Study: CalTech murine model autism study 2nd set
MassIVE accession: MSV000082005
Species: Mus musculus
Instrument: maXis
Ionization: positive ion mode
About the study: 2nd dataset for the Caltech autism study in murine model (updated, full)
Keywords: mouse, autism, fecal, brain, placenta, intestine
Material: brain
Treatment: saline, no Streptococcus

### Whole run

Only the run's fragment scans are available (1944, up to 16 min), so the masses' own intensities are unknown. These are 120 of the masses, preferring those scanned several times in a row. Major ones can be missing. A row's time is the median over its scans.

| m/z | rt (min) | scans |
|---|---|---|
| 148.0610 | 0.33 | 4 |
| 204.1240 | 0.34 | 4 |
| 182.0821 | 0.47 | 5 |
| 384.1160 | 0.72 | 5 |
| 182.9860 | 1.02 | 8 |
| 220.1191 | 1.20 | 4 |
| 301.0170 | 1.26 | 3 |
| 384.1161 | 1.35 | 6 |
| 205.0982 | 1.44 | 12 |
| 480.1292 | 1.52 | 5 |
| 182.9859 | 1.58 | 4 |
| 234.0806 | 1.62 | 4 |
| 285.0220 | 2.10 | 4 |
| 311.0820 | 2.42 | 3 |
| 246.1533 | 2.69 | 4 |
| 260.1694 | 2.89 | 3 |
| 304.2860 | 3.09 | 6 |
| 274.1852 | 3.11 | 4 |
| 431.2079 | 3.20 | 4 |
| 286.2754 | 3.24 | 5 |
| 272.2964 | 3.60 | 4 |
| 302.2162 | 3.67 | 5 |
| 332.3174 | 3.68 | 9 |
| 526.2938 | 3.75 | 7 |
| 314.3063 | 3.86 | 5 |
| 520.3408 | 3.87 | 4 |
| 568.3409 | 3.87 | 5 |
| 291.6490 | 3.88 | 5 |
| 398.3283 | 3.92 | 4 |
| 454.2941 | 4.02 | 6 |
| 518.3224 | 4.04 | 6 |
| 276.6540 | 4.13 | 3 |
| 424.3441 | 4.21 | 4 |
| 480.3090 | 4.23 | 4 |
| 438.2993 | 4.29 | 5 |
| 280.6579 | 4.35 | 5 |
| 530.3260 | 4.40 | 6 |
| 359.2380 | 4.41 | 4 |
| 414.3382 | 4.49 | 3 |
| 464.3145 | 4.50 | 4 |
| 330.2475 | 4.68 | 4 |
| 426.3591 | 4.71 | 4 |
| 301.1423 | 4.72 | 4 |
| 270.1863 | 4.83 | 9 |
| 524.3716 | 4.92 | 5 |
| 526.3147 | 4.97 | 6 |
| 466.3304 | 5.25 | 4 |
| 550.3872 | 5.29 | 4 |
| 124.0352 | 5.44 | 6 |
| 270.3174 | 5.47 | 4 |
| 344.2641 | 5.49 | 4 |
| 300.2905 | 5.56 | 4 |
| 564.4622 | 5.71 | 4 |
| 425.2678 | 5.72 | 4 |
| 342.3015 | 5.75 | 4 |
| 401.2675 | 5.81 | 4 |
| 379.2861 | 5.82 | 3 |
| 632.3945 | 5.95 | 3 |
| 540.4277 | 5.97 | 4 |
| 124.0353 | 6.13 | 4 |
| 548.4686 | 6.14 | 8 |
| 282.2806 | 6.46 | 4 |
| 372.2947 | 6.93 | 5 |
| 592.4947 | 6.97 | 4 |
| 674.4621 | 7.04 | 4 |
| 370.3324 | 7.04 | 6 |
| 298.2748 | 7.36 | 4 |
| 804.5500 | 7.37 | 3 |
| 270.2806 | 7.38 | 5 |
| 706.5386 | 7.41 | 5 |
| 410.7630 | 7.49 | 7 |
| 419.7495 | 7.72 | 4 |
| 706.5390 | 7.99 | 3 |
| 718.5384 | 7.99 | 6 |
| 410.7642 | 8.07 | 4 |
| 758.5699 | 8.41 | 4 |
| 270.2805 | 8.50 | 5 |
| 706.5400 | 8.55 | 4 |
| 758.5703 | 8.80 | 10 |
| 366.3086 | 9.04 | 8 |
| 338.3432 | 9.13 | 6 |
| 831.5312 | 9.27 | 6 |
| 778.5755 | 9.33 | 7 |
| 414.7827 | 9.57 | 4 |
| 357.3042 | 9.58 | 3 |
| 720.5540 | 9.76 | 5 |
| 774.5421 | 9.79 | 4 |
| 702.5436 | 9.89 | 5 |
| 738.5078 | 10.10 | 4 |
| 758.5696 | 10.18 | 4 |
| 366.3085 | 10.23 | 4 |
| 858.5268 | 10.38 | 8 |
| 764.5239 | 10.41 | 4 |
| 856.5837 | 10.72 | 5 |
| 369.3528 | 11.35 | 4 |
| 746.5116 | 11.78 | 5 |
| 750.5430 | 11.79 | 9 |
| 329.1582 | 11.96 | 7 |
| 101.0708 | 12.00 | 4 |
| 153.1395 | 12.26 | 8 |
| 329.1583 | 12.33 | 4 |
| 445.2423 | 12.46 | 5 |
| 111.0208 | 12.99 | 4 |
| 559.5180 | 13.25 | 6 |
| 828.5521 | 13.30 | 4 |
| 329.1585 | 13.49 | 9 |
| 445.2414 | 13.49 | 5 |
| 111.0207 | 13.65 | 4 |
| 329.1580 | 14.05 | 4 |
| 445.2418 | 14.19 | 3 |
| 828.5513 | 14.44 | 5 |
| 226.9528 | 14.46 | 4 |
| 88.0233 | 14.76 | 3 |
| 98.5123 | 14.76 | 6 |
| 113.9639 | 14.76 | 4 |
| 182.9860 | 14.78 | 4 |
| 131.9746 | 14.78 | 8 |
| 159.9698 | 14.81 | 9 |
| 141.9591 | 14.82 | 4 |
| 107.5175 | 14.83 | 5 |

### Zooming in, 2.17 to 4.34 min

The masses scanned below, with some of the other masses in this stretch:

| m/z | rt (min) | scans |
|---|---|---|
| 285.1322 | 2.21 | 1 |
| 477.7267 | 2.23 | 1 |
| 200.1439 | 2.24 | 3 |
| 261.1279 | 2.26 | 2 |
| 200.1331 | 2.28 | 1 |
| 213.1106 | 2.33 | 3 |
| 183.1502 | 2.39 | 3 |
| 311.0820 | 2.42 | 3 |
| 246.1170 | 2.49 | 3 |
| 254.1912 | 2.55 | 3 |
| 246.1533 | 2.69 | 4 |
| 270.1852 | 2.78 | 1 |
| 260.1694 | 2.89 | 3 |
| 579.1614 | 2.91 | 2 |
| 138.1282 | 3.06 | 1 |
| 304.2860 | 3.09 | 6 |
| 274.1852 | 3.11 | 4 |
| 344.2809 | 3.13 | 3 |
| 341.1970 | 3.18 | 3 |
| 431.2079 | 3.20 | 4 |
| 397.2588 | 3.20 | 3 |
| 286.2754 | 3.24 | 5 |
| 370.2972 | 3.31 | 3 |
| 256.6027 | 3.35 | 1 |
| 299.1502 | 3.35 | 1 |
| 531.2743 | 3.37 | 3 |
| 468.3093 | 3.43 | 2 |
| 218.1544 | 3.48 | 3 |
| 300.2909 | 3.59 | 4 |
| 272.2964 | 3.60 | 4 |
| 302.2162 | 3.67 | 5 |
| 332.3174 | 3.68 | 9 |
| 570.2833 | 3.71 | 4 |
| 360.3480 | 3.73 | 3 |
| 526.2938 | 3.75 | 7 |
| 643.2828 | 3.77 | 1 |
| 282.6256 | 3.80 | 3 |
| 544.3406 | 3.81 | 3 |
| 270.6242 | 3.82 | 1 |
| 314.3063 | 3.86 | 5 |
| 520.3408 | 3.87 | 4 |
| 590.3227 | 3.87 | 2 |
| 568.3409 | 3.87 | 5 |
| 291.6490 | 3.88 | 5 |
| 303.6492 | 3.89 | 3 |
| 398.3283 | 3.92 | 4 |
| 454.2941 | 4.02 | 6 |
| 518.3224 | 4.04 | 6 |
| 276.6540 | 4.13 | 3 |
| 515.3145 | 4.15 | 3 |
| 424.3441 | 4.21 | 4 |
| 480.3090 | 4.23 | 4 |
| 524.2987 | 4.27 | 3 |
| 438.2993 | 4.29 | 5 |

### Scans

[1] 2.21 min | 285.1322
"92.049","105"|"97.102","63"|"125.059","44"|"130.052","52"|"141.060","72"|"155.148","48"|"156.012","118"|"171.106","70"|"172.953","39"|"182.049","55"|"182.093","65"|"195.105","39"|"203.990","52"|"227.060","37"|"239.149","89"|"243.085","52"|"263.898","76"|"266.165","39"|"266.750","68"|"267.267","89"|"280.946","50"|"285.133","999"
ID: Losses from the precursor: C3H6 to 243.085. Small ions: 97.102 C7H13+.

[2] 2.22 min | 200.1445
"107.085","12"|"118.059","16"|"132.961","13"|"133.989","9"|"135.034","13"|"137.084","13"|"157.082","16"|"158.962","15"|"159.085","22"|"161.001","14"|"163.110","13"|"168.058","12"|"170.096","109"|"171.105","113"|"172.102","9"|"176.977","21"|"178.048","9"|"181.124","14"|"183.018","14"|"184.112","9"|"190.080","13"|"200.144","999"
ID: Ion C14H18N+, likely [M+H]+ of C14H17N; structure open. A better scan would help confirm this. Confidence 0.91.
Assigned peaks: 107.085 C8H11+ (C6H7N lost); 170.096 C12H12N+ (C2H6 lost); 171.105 C12H13N+•; 184.112 C13H14N+ (CH4 lost); 200.144 C14H18N+ (precursor)

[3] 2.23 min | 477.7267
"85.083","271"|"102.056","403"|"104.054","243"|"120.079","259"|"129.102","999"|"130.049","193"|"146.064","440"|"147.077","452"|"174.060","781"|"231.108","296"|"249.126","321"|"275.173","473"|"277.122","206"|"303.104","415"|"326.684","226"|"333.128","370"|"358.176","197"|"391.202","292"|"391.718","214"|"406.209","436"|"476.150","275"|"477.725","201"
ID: Small ions: 147.077 C5H11N2O3+, 102.056 C4H8NO2+.

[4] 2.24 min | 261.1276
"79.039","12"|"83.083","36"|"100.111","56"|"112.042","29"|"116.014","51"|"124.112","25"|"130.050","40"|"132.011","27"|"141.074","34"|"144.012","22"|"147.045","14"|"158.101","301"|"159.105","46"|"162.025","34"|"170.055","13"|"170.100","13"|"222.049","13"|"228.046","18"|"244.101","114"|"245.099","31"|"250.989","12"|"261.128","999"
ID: Ion formula probably C11H21N2O3S+.

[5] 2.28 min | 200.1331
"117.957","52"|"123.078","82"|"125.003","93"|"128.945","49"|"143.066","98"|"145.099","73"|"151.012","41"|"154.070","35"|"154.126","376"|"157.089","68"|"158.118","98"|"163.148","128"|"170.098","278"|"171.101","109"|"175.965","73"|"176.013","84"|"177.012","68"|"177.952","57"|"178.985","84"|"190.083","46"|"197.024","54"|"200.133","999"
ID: Small ions: 170.098 C12H12N+.

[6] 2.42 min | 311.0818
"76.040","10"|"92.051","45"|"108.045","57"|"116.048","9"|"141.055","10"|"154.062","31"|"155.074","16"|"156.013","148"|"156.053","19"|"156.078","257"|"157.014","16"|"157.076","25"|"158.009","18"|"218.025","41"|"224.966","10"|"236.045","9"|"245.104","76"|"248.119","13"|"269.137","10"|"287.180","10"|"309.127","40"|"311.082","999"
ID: [M+H]+ of C12H14N4O4S; best candidate, uncertain: Sulfadimethoxine, COc1cc(NS(=O)(=O)c2ccc(N)cc2)nc(OC)n1. A better scan would help confirm this. Confidence 0.54.
Assigned peaks: 108.045 C6H6NO+; 154.062 C8H10O3+•; 156.078 C6H10N3O2+ (C6H5NO2S lost); 157.076 C10H9N2+ (C2H6N2O4S lost); 218.025 C9H6N4OS+•; 245.104 C12H13N4O2+ (H2O2S lost); 311.082 C12H15N4O4S+ (precursor)
Possible structures for C12H14N4O4S [M+H]+ (probability): 0.54 Sulfadimethoxine, COc1cc(NS(=O)(=O)c2ccc(N)cc2)nc(OC)n1; 0.14 Sulfadoxine, COc1ncnc(NS(=O)(=O)c2ccc(N)cc2)c1OC; 0.13 sulphamoprine, COc1cc(OC)nc(NS(=O)(=O)c2ccc(N)cc2)n1; 0.19 not listed

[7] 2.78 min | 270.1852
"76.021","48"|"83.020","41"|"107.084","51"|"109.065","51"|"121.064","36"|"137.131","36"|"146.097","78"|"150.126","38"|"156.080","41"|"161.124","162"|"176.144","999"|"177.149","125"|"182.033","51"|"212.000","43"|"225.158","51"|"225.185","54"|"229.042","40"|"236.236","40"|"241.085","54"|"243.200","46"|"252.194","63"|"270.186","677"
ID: Ion C18H24NO+, likely [M+H]+ of C18H23NO; structure open. Confidence 0.80.
Assigned peaks: 109.065 C7H9O+ (C11H15N lost); 146.097 C10H12N+ (C8H12O lost); 156.080 C11H10N+ (C7H14O lost); 176.144 C12H18N+ (C6H6O lost); 270.186 C18H24NO+ (precursor)

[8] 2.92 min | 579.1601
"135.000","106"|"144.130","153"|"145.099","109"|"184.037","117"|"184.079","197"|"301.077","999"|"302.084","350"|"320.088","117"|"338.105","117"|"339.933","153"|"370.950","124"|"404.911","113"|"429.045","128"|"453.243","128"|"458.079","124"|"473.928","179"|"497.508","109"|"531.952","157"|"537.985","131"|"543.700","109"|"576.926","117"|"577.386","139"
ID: Ion formula probably C36H30NaO2P2+. A better scan would help confirm this.

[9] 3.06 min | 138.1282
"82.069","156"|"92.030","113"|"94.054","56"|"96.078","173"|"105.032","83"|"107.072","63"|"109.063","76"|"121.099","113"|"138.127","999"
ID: Composition C9H16N+; not identified further. A better scan would help confirm this.

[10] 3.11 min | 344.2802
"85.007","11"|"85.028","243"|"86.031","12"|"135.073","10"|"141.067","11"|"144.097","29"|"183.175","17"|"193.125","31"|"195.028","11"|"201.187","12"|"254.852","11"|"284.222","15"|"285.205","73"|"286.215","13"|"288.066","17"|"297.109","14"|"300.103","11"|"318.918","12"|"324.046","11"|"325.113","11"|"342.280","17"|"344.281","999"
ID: Composition C19H38NO4+; not identified further. Confidence 1.00.
Assigned peaks: 85.028 C4H5O2+; 183.175 C12H23O+ (C7H15NO3 lost); 284.222 C16H30NO3+ (C3H8O lost); 285.205 C16H29O4+ (C3H9N lost); 344.281 C19H38NO4+ (precursor)

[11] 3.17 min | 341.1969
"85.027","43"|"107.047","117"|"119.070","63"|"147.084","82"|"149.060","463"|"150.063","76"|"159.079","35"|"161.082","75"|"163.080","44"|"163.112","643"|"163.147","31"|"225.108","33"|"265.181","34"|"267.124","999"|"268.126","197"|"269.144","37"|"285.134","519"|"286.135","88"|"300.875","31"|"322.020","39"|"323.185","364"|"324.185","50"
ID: Ion C18H29O6+, likely [M+H]+ of C18H28O6; structure open. Confidence 0.98.
Assigned peaks: 119.070 C5H11O3+; 149.060 C9H9O2+ (C9H20O4 lost); 163.112 C11H15O+ (C7H14O5 lost); 267.124 C14H19O5+ (C4H10O lost); 285.134 C14H21O6+ (C4H8 lost); 323.185 C18H27O5+ (H2O lost)
Possible structures for C18H28O6 [M+H]+ (probability): 0.21 CC(C)(C)c1cc(CCC(=O)OCC(CO)(CO)CO)ccc1O (in silico); 0.79 not listed

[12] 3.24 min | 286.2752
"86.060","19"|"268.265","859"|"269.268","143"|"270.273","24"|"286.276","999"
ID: Ion C17H36NO2+, likely [M+H]+ of C17H35NO2; structure open. Confidence 0.91.
Assigned peaks: 268.265 C17H34NO+ (H2O lost); 286.276 C17H36NO2+ (precursor)

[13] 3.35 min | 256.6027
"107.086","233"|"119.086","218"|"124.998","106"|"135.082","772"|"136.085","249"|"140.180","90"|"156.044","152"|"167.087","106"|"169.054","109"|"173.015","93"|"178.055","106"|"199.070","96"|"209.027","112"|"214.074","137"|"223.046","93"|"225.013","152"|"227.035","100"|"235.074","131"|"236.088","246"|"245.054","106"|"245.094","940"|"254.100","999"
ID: Unassigned.

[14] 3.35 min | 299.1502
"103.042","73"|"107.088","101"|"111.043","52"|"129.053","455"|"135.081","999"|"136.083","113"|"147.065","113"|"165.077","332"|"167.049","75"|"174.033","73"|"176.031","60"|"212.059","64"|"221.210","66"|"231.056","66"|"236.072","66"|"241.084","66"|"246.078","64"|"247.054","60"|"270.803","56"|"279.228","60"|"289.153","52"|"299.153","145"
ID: Ion formula probably C15H23O6+. Another ion of the same compound would help confirm this. Confidence 0.65.
Assigned peaks: 111.043 C6H7O2+ (C9H16O4 lost); 135.081 C9H11O+ (C6H12O5 lost); 147.065 C6H11O4+ (C9H12O2 lost); 167.049 C12H7O+

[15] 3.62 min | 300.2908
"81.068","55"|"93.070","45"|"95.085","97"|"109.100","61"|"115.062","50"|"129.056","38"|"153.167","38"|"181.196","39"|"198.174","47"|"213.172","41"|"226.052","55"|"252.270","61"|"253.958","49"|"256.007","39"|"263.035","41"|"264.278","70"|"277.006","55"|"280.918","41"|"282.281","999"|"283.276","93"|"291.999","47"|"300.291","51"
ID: Composition C18H38NO2+; not identified further. Confidence 0.99.
Assigned peaks: 93.070 C7H9+; 95.085 C7H11+; 252.270 C17H34N+ (CH4O2 lost); 282.281 C18H36NO+ (H2O lost); 300.291 C18H38NO2+ (precursor)

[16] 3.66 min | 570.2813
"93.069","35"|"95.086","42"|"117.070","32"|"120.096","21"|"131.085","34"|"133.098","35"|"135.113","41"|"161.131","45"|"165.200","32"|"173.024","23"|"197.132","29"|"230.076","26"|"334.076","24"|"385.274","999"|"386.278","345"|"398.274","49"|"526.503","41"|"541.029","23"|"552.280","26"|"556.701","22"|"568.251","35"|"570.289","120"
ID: Ion formula probably C28H45NO9P+. A better scan would help confirm this. Confidence 0.78.
Assigned peaks: 95.086 C7H11+; 385.274 C25H37O3+ (C3H8NO6P lost); 570.289 C28H45NO9P+ (precursor)

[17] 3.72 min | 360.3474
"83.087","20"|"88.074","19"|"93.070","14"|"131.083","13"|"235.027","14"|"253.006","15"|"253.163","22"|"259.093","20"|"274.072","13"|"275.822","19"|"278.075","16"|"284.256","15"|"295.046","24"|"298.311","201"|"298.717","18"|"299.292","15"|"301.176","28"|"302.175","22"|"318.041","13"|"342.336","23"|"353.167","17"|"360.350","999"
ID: Composition C21H46NO3+; not identified further. Confidence 0.92.
Assigned peaks: 93.070 C7H9+; 298.311 C19H40NO+ (C2H6O2 lost); 342.336 C21H44NO2+ (H2O lost); 360.350 C21H46NO3+ (precursor)

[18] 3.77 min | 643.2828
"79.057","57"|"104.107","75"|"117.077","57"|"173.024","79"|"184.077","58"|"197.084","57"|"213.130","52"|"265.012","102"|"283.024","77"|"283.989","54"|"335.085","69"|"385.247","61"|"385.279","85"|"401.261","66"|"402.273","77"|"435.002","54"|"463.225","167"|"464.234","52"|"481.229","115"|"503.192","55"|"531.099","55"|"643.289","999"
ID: Losses from the precursor: C6H10O5 to 481.229. Small ions: 104.107 C5H14NO+. Possible markers: 104.107 (choline).

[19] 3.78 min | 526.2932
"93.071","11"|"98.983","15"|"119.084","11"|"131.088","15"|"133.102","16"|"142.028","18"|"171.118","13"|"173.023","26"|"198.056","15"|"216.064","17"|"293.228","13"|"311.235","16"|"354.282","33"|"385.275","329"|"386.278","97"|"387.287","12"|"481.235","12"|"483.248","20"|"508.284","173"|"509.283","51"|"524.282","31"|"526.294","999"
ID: A weak lead: LPE 22:6, C27H44NO7P, [M+H]+. Confidence 0.79.
Assigned peaks: 98.983 H4O4P+; 133.102 C10H13+; 198.056 C12H8NO2+; 216.064 C5H15NO6P+; 293.228 C22H29+; 311.235 C15H36O4P+; 385.275 C25H37O3+ (C2H8NO4P lost); 508.284 C27H43NO6P+ (H2O lost); 526.294 C27H45NO7P+ (precursor)

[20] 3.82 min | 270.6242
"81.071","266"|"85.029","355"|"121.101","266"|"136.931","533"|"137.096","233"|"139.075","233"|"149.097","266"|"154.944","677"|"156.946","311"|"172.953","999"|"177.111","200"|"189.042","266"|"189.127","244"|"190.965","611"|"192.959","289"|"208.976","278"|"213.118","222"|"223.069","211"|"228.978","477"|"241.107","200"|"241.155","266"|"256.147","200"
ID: No confident match or formula.

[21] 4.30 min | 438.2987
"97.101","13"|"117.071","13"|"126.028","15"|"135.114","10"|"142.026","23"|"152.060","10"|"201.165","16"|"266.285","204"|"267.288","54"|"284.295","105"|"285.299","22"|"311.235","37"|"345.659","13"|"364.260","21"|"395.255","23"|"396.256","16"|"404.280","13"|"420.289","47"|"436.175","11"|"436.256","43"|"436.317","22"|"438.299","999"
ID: A weak lead: LPE O-16:1, C21H44NO6P, [M+H]+. Confidence 0.58.
Assigned peaks: 97.101 C7H13+; 142.026 C2H9NO4P+; 266.285 C18H36N+ (C3H9O6P lost); 284.295 C18H38NO+ (C3H7O5P lost); 311.235 C15H36O4P+ (C6H9NO2 lost); 364.260 C18H39NO4P+ (C3H6O2 lost); 395.255 C19H40O6P+ (C2H5N lost); 420.289 C21H43NO5P+ (H2O lost); 438.299 C21H45NO6P+ (precursor)

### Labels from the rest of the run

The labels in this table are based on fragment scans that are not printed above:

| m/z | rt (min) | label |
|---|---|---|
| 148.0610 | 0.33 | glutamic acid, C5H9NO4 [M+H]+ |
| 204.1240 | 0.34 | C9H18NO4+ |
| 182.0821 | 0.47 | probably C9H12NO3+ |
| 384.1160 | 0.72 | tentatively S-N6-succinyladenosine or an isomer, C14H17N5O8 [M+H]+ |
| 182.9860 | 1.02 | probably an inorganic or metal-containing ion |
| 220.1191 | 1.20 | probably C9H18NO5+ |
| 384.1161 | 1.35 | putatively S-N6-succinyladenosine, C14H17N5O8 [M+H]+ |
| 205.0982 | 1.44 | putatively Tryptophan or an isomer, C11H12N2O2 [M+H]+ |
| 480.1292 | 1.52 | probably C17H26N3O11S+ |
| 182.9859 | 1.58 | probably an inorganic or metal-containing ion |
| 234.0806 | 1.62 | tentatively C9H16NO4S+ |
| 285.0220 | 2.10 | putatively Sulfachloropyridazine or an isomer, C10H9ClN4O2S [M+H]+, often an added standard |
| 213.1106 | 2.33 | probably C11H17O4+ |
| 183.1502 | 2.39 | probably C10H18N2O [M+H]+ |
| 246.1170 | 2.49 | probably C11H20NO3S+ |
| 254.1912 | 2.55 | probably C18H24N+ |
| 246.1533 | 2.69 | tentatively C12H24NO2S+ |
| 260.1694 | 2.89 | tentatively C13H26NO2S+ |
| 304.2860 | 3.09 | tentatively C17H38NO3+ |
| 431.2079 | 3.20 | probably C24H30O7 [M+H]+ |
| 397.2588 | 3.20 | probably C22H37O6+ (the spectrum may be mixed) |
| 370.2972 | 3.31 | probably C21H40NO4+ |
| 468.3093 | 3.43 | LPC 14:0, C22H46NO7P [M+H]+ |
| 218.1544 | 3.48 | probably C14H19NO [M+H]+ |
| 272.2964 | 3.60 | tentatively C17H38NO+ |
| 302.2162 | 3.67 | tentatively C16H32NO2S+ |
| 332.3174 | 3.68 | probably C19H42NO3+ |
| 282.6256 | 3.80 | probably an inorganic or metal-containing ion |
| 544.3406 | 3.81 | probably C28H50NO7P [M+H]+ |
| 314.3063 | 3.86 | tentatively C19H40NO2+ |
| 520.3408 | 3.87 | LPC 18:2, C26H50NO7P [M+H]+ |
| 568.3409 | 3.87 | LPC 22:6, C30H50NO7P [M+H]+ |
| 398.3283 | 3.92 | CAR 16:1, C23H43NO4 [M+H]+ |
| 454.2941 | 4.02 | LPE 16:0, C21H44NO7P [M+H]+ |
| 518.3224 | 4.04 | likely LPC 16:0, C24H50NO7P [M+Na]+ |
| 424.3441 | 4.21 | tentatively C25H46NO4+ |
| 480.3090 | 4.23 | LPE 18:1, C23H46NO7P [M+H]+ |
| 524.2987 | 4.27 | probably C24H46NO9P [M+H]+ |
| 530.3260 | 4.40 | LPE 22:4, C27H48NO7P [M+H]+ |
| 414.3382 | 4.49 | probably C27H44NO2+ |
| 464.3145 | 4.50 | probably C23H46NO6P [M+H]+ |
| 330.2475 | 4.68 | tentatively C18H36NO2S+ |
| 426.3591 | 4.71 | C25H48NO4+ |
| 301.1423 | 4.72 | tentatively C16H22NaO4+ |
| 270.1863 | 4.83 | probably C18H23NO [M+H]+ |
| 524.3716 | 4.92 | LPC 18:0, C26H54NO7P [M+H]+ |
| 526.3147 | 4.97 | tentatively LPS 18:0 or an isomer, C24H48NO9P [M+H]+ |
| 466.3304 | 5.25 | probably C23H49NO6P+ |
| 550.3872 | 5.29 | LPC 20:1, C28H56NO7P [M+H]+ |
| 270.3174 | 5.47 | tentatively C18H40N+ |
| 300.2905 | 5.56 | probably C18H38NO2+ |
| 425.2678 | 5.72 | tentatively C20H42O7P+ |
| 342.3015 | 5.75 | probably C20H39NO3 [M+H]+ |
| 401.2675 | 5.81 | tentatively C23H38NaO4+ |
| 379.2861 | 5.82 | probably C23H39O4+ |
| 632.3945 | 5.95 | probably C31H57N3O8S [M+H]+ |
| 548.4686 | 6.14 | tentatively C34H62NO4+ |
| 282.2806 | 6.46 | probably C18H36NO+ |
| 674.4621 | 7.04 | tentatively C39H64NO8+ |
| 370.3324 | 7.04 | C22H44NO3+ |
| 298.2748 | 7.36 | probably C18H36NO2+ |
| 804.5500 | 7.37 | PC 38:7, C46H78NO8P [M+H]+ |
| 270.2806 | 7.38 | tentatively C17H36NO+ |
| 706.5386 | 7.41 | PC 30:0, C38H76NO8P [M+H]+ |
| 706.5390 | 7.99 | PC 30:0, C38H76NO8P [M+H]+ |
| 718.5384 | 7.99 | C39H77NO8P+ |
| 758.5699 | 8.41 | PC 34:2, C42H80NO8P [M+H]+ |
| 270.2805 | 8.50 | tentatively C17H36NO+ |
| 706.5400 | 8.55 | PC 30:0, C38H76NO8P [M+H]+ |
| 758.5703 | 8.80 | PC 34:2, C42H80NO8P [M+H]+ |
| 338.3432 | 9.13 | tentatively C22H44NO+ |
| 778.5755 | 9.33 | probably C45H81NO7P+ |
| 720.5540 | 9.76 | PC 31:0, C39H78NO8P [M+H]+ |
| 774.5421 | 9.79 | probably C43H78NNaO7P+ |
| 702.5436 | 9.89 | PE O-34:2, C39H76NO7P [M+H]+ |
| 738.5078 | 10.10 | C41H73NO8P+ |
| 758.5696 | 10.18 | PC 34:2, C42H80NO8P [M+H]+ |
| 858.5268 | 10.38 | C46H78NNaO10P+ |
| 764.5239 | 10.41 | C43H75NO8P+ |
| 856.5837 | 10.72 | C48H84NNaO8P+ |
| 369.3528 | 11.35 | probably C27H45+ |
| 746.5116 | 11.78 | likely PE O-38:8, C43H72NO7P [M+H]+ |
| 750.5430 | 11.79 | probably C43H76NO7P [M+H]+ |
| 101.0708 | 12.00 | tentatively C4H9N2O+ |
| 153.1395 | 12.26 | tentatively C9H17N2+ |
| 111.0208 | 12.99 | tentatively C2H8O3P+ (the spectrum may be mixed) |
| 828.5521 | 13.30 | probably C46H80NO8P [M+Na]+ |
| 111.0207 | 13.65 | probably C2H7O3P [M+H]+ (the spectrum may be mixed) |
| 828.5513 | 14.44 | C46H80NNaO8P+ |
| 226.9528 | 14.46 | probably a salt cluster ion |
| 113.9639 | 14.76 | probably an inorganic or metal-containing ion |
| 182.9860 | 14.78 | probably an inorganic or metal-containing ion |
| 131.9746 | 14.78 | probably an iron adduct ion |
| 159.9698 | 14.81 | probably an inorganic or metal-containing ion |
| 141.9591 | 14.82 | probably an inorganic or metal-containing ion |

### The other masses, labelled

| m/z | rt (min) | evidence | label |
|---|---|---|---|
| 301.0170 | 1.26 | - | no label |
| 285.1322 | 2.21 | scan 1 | no label |
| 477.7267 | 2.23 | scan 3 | no label |
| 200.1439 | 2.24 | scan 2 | probably C14H17N [M+H]+ |
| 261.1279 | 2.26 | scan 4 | tentatively C11H21N2O3S+ |
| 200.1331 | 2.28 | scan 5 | no label |
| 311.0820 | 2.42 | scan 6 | tentatively Sulfadimethoxine, C12H14N4O4S [M+H]+, often an added standard |
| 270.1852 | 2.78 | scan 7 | probably C18H23NO [M+H]+ |
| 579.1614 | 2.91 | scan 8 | tentatively C36H30NaO2P2+ |
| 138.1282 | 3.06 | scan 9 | probably C9H16N+ |
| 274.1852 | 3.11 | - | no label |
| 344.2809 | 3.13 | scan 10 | C19H38NO4+ |
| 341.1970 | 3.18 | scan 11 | probably C18H28O6 [M+H]+ |
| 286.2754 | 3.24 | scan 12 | probably C17H35NO2 [M+H]+ |
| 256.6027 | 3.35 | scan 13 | no label |
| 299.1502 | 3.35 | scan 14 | tentatively C15H23O6+ |
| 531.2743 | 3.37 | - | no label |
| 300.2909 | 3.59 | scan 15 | C18H38NO2+ |
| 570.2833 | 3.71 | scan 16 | tentatively C28H45NO9P+ |
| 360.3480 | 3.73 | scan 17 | C21H46NO3+ |
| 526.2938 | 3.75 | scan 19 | tentatively LPE 22:6, C27H44NO7P [M+H]+ |
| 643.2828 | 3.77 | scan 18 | no label |
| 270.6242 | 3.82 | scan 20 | no label |
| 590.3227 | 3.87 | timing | probably [M+Na]+ of the molecule that gives 568.3409 (LPC 22:6) |
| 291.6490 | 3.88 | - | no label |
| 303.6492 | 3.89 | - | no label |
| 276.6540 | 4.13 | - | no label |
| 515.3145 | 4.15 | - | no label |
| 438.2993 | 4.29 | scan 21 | tentatively LPE O-16:1, C21H44NO6P [M+H]+ |
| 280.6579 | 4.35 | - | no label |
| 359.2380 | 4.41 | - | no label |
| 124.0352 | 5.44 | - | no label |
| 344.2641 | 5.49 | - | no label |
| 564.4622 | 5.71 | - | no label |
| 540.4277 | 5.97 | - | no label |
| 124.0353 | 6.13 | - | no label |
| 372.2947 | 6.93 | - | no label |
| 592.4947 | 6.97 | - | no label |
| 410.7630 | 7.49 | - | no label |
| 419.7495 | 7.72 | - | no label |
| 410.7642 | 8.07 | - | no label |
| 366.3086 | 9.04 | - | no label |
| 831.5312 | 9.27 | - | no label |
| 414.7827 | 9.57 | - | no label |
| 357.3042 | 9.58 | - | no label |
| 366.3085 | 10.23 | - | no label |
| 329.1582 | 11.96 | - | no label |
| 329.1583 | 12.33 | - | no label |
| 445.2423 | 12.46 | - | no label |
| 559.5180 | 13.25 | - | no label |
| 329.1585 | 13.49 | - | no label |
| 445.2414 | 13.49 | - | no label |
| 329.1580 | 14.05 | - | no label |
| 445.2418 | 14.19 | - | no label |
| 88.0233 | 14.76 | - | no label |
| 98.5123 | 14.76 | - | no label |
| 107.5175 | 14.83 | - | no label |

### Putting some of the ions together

- At 3.87 min, 2 masses probably come from one molecule, LPC 22:6 (C30H50NO7P): 568.3409 [M+H]+ and 590.3227 [M+Na]+.